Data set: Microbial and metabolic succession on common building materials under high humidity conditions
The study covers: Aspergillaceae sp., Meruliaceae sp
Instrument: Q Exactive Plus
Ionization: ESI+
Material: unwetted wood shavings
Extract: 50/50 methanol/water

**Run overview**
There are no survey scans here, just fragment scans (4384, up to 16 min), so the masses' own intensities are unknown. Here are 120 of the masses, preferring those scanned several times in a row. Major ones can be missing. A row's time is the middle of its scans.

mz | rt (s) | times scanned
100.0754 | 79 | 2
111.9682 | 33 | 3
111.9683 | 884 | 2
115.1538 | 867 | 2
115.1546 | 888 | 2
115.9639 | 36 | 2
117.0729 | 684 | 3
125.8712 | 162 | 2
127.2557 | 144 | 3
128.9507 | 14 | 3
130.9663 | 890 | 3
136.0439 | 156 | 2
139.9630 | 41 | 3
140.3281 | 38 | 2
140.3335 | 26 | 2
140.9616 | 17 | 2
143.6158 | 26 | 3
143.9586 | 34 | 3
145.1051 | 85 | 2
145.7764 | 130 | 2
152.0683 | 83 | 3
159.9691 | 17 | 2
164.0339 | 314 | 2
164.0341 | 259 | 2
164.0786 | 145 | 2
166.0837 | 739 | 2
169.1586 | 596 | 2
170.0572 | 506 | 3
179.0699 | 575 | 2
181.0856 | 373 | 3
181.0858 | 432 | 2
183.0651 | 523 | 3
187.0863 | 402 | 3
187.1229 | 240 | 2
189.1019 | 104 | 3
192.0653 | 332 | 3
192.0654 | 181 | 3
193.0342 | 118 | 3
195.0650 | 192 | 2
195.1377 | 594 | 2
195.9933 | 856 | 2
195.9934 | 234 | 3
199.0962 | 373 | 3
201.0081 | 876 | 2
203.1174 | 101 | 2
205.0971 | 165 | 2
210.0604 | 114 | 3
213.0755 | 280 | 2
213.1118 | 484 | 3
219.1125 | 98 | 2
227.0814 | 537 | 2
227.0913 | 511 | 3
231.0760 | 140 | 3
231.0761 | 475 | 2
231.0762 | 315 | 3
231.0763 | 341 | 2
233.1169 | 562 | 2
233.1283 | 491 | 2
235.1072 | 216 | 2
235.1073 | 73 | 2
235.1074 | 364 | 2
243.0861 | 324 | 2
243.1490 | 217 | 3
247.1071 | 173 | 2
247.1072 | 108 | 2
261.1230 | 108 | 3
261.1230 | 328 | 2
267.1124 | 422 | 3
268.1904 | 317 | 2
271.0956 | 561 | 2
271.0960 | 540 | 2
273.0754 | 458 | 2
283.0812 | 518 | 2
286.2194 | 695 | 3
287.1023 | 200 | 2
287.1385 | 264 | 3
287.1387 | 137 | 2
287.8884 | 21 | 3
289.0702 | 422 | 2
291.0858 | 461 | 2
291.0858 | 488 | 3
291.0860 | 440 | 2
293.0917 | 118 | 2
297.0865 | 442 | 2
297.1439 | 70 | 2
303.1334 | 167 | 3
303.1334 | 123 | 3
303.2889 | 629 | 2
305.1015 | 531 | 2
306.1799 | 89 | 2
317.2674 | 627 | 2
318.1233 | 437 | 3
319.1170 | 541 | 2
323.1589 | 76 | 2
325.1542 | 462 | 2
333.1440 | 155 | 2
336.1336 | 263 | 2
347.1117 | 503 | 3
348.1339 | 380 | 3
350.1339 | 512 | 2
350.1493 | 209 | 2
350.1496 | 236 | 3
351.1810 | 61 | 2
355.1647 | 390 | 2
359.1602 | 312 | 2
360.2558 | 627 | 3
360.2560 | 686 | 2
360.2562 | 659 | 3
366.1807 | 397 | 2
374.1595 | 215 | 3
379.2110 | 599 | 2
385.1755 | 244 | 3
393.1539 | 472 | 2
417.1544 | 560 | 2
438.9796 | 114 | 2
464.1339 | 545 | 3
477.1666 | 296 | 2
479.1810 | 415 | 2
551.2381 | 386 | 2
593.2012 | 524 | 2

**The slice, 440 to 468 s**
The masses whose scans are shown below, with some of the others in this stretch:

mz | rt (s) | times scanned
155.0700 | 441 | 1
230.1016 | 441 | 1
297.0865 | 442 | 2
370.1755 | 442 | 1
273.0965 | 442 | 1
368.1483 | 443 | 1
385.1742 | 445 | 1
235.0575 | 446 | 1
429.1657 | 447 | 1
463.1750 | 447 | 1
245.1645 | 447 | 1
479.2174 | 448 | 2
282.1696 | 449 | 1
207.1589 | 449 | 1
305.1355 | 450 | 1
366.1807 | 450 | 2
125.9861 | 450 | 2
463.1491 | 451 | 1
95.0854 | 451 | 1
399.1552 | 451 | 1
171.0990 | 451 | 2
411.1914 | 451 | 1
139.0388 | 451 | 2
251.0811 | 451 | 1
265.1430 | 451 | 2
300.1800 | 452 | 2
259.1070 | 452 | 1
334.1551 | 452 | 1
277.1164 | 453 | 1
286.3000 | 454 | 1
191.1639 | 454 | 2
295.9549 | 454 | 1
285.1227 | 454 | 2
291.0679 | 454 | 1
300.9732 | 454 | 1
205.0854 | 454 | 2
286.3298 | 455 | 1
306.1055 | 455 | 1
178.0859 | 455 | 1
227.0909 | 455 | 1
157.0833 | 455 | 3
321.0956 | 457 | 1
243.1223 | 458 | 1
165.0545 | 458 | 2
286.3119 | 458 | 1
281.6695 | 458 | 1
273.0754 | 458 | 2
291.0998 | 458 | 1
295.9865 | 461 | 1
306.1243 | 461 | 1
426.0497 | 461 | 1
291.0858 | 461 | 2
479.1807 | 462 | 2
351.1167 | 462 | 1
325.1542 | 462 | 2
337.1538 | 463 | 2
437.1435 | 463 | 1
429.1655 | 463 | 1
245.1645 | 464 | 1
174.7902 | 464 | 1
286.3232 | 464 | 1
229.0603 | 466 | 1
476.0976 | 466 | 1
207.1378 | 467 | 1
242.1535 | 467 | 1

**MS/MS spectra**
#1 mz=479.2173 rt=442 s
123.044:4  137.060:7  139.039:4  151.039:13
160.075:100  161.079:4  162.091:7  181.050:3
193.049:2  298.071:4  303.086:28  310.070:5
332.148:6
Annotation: Formula candidates: C27H31N2O6+ 0.49.

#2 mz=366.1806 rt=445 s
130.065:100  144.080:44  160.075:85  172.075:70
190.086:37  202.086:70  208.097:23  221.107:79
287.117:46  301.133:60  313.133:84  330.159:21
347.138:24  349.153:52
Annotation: [M+H]+ of C21H23N3O3; a weak lead is NCCc1c(C(c2c[nH]c3ccccc23)C(O)CO)[nH]c2ccc(O)cc12 or something close to it. Class: Indoles and derivatives.
Fragment ions: 349.153 C21H21N2O3+ loss of NH3; 330.159 C21H20N3O+ loss of 2 H2O; 313.133 C21H17N2O+ loss of 2 H2O + NH3; 301.133 C20H17N2O+; 287.117 C19H15N2O+; 221.107 C15H13N2+; 208.097 C11H14NO3+; 202.086 C12H12NO2+; 190.086 C11H12NO2+; 172.075 C11H10NO+; 160.075 C10H10NO+; 144.080 C10H10N+; 130.065 C9H8N+
Structure candidates for C21H23N3O3 [M+H]+, most likely first: 15% NCCc1c(C(c2c[nH]c3ccccc23)C(O)CO)[nH]c2ccc(O)cc12; 85% not listed

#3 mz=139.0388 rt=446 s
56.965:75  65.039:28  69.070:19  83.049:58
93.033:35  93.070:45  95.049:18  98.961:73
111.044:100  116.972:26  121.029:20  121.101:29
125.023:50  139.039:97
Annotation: Composition C7H7O3+; not identified further.
Fragment ions: 139.039 C7H7O3+ precursor; 125.023 C6H5O3+ loss of CH2; 121.029 C7H5O2+ loss of H2O; 111.044 C6H7O2+ loss of CO; 95.049 C6H7O+ loss of CO2; 93.033 C6H5O+ loss of CH2O2; 83.049 C5H7O+ loss of C2O2; 65.039 C5H5+ loss of C2H2O3

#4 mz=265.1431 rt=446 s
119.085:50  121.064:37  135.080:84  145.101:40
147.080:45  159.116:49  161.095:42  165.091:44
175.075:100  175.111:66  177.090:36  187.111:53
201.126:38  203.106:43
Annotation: Composition C15H21O4+; not identified further.
Fragment ions: 203.106 C13H15O2+ loss of C2H6O2; 187.111 C13H15O+ loss of C2H6O3; 177.090 C11H13O2+ loss of C4H8O2; 175.111 C12H15O+ loss of C3H6O3; 175.075 C11H11O2+ loss of C4H10O2; 165.091 C10H13O2+; 161.095 C11H13O+; 159.116 C12H15+; 147.080 C10H11O+; 145.101 C11H13+; 135.080 C9H11O+; 121.064 C8H9O+; 119.085 C9H11+

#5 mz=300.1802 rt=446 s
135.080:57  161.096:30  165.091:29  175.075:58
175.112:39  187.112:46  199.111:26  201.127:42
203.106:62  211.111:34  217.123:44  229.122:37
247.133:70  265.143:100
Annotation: Composition C15H26NO5+; not identified further.
Fragment ions: 265.143 C15H21O4+ loss of H2O + NH3; 247.133 C15H19O3+ loss of 2 H2O + NH3; 229.122 C15H17O2+; 217.123 C14H17O2+; 211.111 C15H15O+; 203.106 C13H15O2+; 201.127 C14H17O+; 199.111 C14H15O+; 187.112 C13H15O+; 175.112 C12H15O+; 165.091 C10H13O2+; 161.096 C11H13O+; 135.080 C9H11O+

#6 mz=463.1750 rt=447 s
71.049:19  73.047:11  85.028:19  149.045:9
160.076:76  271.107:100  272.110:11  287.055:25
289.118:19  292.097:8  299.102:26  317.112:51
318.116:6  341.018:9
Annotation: Small ions: 85.028 C4H5O2+, 71.049 C4H7O+.

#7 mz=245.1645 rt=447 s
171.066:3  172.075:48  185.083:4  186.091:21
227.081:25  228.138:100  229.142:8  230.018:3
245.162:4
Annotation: Ion C15H21N2O+, likely [M+H]+ of C15H20N2O; structure open.
Fragment ions: 245.162 C15H21N2O+ precursor; 228.138 C15H18NO+ loss of NH3; 186.091 C12H12NO+ loss of C3H9N; 172.075 C11H10NO+ loss of C4H11N

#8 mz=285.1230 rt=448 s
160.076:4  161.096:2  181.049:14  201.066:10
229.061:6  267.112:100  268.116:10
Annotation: Ion C16H17N2O3+, likely [M+H]+ of C16H16N2O3; structure open.
Fragment ions: 267.112 C16H15N2O2+ loss of H2O; 229.061 C12H9N2O3+ loss of C4H8; 201.066 C11H9N2O2+ loss of C5H8O

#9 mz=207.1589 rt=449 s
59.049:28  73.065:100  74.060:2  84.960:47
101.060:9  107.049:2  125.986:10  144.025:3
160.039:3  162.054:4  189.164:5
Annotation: Ion C10H23O4+, likely [M+H]+ of C10H22O4; structure open. Class: Organooxygen compounds. This scan alone may not settle the call.
Fragment ions: 101.060 C5H9O2+; 73.065 C4H9O+; 59.049 C3H7O+
Structure candidates for C10H22O4 [M+H]+, most likely first: 39% COCC(C)OCC(C)OCC(C)O; 9% 2-[2-(2-methoxypropoxy)propoxy]propan-1-ol, COC(C)COC(C)COC(C)CO; 3% 2-[1-(1-methoxypropan-2-yloxy)propan-2-yloxy]propan-1-ol, COCC(C)OCC(C)OC(C)CO; 3% 1-[1-(2-methoxypropoxy)propan-2-yloxy]propan-2-ol, COC(C)COCC(C)OCC(C)O; 46% not listed

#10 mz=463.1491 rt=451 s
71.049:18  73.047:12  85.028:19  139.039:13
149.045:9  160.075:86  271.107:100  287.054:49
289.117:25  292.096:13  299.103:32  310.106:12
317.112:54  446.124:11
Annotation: Ion formula probably C25H23N2O7+.
Fragment ions: 446.124 C25H20NO7+ loss of NH3; 317.112 C16H17N2O5+; 310.106 C18H16NO4+; 299.103 C16H15N2O4+; 292.096 C18H14NO3+; 289.117 C15H17N2O4+; 287.054 C15H11O6+; 271.107 C15H15N2O3+; 160.075 C10H10NO+; 149.045 C5H9O5+; 139.039 C7H7O3+; 85.028 C4H5O2+; 71.049 C4H7O+

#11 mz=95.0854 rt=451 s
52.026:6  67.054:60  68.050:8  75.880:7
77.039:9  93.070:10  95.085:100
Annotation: Composition C7H11+; not identified further. This scan alone may not settle the call.
Fragment ions: 95.085 C7H11+ precursor; 67.054 C5H7+ loss of C2H4

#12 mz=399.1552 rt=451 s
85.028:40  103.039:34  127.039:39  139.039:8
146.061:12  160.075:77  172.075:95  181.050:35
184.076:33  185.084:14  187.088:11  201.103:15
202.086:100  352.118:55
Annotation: Formula candidates: C21H23N2O6+ 0.59. Top candidate: [M+H]+ of C21H22N2O6. Assuming C21H23N2O6+: fragment formulas: 352.118 C20H18NO5+, 202.086 C12H12NO2+, 201.103 C12H13N2O+, 184.076 C12H10NO+, 181.050 C9H9O4+, 172.075 C11H10NO+, 160.075 C10H10NO+, 146.061 C9H8NO+, 139.039 C7H7O3+, 127.039 C6H7O3+, 103.039 C4H7O3+, 85.028 C4H5O2+.

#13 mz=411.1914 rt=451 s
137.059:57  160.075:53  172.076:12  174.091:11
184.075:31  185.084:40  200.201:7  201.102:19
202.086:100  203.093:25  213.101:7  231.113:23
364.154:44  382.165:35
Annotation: Formula candidates: C23H27N2O5+ 0.54. Top candidate: [M+H]+ of C23H26N2O5. Assuming C23H27N2O5+: assigned ions: 382.165 C22H24NO5+, 364.154 C22H22NO4+, 231.113 C13H15N2O2+, 213.101 C13H13N2O+, 202.086 C12H12NO2+, 201.102 C12H13N2O+, 184.075 C12H10NO+, 174.091 C11H12NO+, 172.076 C11H10NO+, 160.075 C10H10NO+, 137.059 C8H9O2+.

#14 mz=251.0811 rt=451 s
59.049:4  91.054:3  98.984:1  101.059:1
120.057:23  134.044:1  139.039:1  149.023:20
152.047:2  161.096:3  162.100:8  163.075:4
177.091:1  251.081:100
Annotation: Small ions: 91.054 C7H7+, 59.049 C3H7O+.

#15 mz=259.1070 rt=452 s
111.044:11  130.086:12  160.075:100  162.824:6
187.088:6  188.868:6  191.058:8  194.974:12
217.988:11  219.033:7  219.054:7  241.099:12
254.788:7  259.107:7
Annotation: Ion formula probably C14H15N2O3+.
Fragment ions: 259.107 C14H15N2O3+ precursor; 160.075 C10H10NO+ loss of C4H5NO2; 111.044 C6H7O2+
Structure candidates for C14H16N2O4 [M+H-H2O]+, most likely first: 10% Bufobutanoic Acid, O=C(O)CCC(=O)NCCc1c[nH]c2ccc(O)cc12; 90% not listed

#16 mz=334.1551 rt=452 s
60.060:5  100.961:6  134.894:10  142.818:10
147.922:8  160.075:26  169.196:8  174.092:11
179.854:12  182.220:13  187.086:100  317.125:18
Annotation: Formula candidates: C20H20N3O2+ 0.77. Top candidate: [M+H]+ of C20H19N3O2. Assuming C20H20N3O2+: assigned ions: 187.086 C11H11N2O+, 174.092 C11H12NO+, 160.075 C10H10NO+.

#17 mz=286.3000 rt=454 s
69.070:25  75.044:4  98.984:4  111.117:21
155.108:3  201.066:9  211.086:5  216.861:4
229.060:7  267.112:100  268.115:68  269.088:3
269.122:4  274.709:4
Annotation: Small ions: 69.070 C5H9+.

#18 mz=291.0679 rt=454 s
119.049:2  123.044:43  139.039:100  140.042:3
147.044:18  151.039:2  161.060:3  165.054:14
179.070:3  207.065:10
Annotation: C15H15O4S+ fits the precursor's mass; [M+H]+ of C15H14O4S. Structure not assigned.
Fragment ions: 207.065 C11H11O4+ loss of C4H4S; 165.054 C9H9O3+; 147.044 C9H7O2+; 139.039 C7H7O3+; 123.044 C7H7O2+

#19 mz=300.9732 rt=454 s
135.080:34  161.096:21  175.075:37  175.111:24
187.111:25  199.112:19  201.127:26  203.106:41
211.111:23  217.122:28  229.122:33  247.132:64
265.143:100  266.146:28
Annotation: Not annotated.

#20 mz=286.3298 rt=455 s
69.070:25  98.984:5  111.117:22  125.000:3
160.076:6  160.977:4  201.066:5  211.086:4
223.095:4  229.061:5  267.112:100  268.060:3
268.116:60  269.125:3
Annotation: Small ions: 69.070 C5H9+.

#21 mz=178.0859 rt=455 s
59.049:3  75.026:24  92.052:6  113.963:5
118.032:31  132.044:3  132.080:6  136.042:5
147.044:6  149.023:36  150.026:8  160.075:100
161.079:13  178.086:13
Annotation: Ion C10H12NO2+, likely [M+H]+ of C10H11NO2; structure open.

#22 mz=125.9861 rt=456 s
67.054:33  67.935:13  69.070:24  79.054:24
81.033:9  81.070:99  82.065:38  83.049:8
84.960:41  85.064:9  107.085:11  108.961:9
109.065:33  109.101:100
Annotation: Unassigned.

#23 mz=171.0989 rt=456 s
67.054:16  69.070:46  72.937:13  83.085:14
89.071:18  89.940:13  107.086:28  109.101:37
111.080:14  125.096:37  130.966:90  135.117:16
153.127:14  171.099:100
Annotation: Composition C7H16NaO3+; not identified further. This ion alone may not settle the call.

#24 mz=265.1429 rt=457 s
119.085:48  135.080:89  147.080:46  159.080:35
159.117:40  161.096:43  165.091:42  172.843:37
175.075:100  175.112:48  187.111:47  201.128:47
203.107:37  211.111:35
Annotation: Composition C15H21O4+; not identified further.
Fragment ions: 211.111 C15H15O+ loss of 3 H2O; 203.107 C13H15O2+ loss of C2H6O2; 201.128 C14H17O+ loss of CH2O2 + H2O; 187.111 C13H15O+ loss of C2H6O3; 175.112 C12H15O+ loss of C3H6O3; 175.075 C11H11O2+ loss of C4H10O2; 165.091 C10H13O2+; 161.096 C11H13O+; 159.117 C12H15+; 159.080 C11H11O+; 147.080 C10H11O+; 135.080 C9H11O+; 119.085 C9H11+

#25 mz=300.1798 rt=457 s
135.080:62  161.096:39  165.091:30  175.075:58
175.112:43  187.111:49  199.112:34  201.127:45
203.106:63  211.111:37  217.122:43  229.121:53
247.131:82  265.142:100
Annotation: Ion C15H26NO5+, likely [M+NH4]+ of C15H22O5; structure open.
Fragment ions: 265.142 C15H21O4+ loss of H2O + NH3; 247.131 C15H19O3+ loss of 2 H2O + NH3; 229.121 C15H17O2+; 217.122 C14H17O2+; 211.111 C15H15O+; 203.106 C13H15O2+; 201.127 C14H17O+; 199.112 C14H15O+; 187.111 C13H15O+; 175.112 C12H15O+; 165.091 C10H13O2+; 161.096 C11H13O+; 135.080 C9H11O+

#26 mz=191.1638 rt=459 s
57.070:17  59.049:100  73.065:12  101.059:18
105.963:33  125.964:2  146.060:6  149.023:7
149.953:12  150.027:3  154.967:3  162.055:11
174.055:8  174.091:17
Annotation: Ion C10H23O3+, likely [M+H]+ of C10H22O3; structure open. Class: Organooxygen compounds.
Fragment ions: 101.059 C5H9O2+; 73.065 C4H9O+; 59.049 C3H7O+; 57.070 C4H9+
Structure candidates for C10H22O3 [M+H]+, most likely first: 20% 1-(1-butoxypropan-2-yloxy)propan-2-ol, CCCCOCC(C)OCC(C)O; 4% 2-(2-butoxypropoxy)propan-1-ol, CCCCOC(C)COC(C)CO; 76% not listed

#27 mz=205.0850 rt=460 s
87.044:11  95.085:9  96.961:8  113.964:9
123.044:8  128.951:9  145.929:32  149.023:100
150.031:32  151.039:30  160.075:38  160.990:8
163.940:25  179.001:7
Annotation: [M+H-H2O]+ of C12H14O4; a weak lead is Monobutyl phthalate, CCCCOC(=O)c1ccccc1C(=O)O or something close to it.
Fragment ions: 151.039 C8H7O3+ loss of C4H6; 150.031 C8H6O3+•; 149.023 C8H5O3+ loss of C4H8; 123.044 C7H7O2+ loss of C5H6O; 87.044 C4H7O2+
Structure candidates for C12H14O4 [M+H-H2O]+, most likely first: 25% Monobutyl phthalate, CCCCOC(=O)c1ccccc1C(=O)O; 75% not listed

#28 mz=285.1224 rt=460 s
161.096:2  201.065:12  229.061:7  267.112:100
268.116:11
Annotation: Ion C16H17N2O3+, likely [M+H]+ of C16H16N2O3; structure open.
Fragment ions: 267.112 C16H15N2O2+ loss of H2O; 229.061 C12H9N2O3+ loss of C4H8; 201.065 C11H9N2O2+ loss of C5H8O

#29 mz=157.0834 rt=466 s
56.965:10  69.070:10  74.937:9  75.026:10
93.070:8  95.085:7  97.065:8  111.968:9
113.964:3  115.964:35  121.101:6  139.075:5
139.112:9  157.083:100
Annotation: Composition C6H14NaO3+; not identified further. This ion alone may not settle the call.

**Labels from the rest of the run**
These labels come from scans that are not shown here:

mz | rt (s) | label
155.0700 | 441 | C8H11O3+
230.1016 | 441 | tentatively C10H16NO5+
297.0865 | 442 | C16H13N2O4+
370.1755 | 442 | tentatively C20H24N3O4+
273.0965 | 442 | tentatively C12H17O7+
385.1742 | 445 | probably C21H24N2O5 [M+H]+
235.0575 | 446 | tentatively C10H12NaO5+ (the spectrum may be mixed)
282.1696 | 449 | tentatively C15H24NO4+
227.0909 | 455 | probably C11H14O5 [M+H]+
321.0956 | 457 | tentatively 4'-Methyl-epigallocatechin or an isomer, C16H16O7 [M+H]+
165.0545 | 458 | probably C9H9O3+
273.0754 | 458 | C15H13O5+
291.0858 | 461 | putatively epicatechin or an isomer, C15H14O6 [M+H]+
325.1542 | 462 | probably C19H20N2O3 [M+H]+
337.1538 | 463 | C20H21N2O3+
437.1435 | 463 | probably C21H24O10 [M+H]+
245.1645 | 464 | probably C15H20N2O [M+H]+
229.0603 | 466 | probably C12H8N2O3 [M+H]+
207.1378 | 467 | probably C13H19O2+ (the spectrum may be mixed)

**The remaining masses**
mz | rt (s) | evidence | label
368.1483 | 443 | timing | probably [M+H-NH3]+ of the molecule that gives 385.1742 (C21H24N2O5)
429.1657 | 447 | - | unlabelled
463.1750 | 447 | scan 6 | unlabelled
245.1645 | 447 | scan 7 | probably C15H20N2O [M+H]+
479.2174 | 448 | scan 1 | unlabelled
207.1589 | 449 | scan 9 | probably C10H22O4 [M+H]+
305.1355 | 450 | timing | probably [M+Na]+ of the molecule that gives 300.1800 (C15H22O5)
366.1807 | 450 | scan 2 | tentatively NCCc1c(C(c2c[nH]c3ccccc23)C(O)CO)[nH]c2ccc(O)cc12 or an isomer, C21H23N3O3 [M+H]+
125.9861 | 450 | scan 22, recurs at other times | unlabelled (perhaps background, or a peak's tail)
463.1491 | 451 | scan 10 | tentatively C25H23N2O7+
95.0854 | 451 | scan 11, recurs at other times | probably C7H11+ (perhaps background, or a peak's tail)
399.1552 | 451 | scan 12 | unlabelled
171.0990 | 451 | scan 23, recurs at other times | probably C7H16NaO3+ (perhaps background, or a peak's tail)
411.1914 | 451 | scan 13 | unlabelled
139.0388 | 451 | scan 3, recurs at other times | C7H7O3+ (perhaps background, or a peak's tail)
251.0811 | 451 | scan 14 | unlabelled
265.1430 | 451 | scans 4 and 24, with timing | probably [M+H-H2O]+ of the molecule that gives 300.1800 (C15H22O5)
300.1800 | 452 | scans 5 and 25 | probably C15H22O5 [M+NH4]+
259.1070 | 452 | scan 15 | tentatively C14H15N2O3+
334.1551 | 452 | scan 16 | unlabelled
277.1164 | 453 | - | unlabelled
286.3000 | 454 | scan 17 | unlabelled
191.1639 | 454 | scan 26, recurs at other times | probably C10H22O3 [M+H]+ (perhaps background, or a peak's tail)
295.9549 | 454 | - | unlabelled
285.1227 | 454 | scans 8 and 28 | probably C16H16N2O3 [M+H]+
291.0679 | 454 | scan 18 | probably C15H14O4S [M+H]+
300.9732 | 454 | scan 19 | unlabelled
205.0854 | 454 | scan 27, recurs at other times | tentatively Monobutyl phthalate or an isomer, C12H14O4 [M+H-H2O]+, usually a lab contaminant (perhaps background, or a peak's tail)
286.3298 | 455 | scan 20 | unlabelled
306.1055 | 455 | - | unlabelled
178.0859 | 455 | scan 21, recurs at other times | probably C10H11NO2 [M+H]+ (perhaps background, or a peak's tail)
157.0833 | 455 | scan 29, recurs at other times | probably C6H14NaO3+ (perhaps background, or a peak's tail)
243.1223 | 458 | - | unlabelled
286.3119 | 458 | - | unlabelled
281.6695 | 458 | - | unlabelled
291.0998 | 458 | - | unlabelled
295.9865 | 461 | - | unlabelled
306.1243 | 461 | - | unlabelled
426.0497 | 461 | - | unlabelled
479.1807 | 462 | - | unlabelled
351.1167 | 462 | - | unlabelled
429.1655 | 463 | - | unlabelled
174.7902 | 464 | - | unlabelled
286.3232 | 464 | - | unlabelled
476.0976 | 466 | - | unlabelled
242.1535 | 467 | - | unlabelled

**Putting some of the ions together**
- At 445 s, 2 masses probably come from one molecule, C21H24N2O5: 385.1742 [M+H]+ and 368.1483 [M+H-NH3]+.
- At 452 s, 3 masses probably come from one molecule, C15H22O5: 300.1800 [M+NH4]+, 305.1355 [M+Na]+ and 265.1430 [M+H-H2O]+.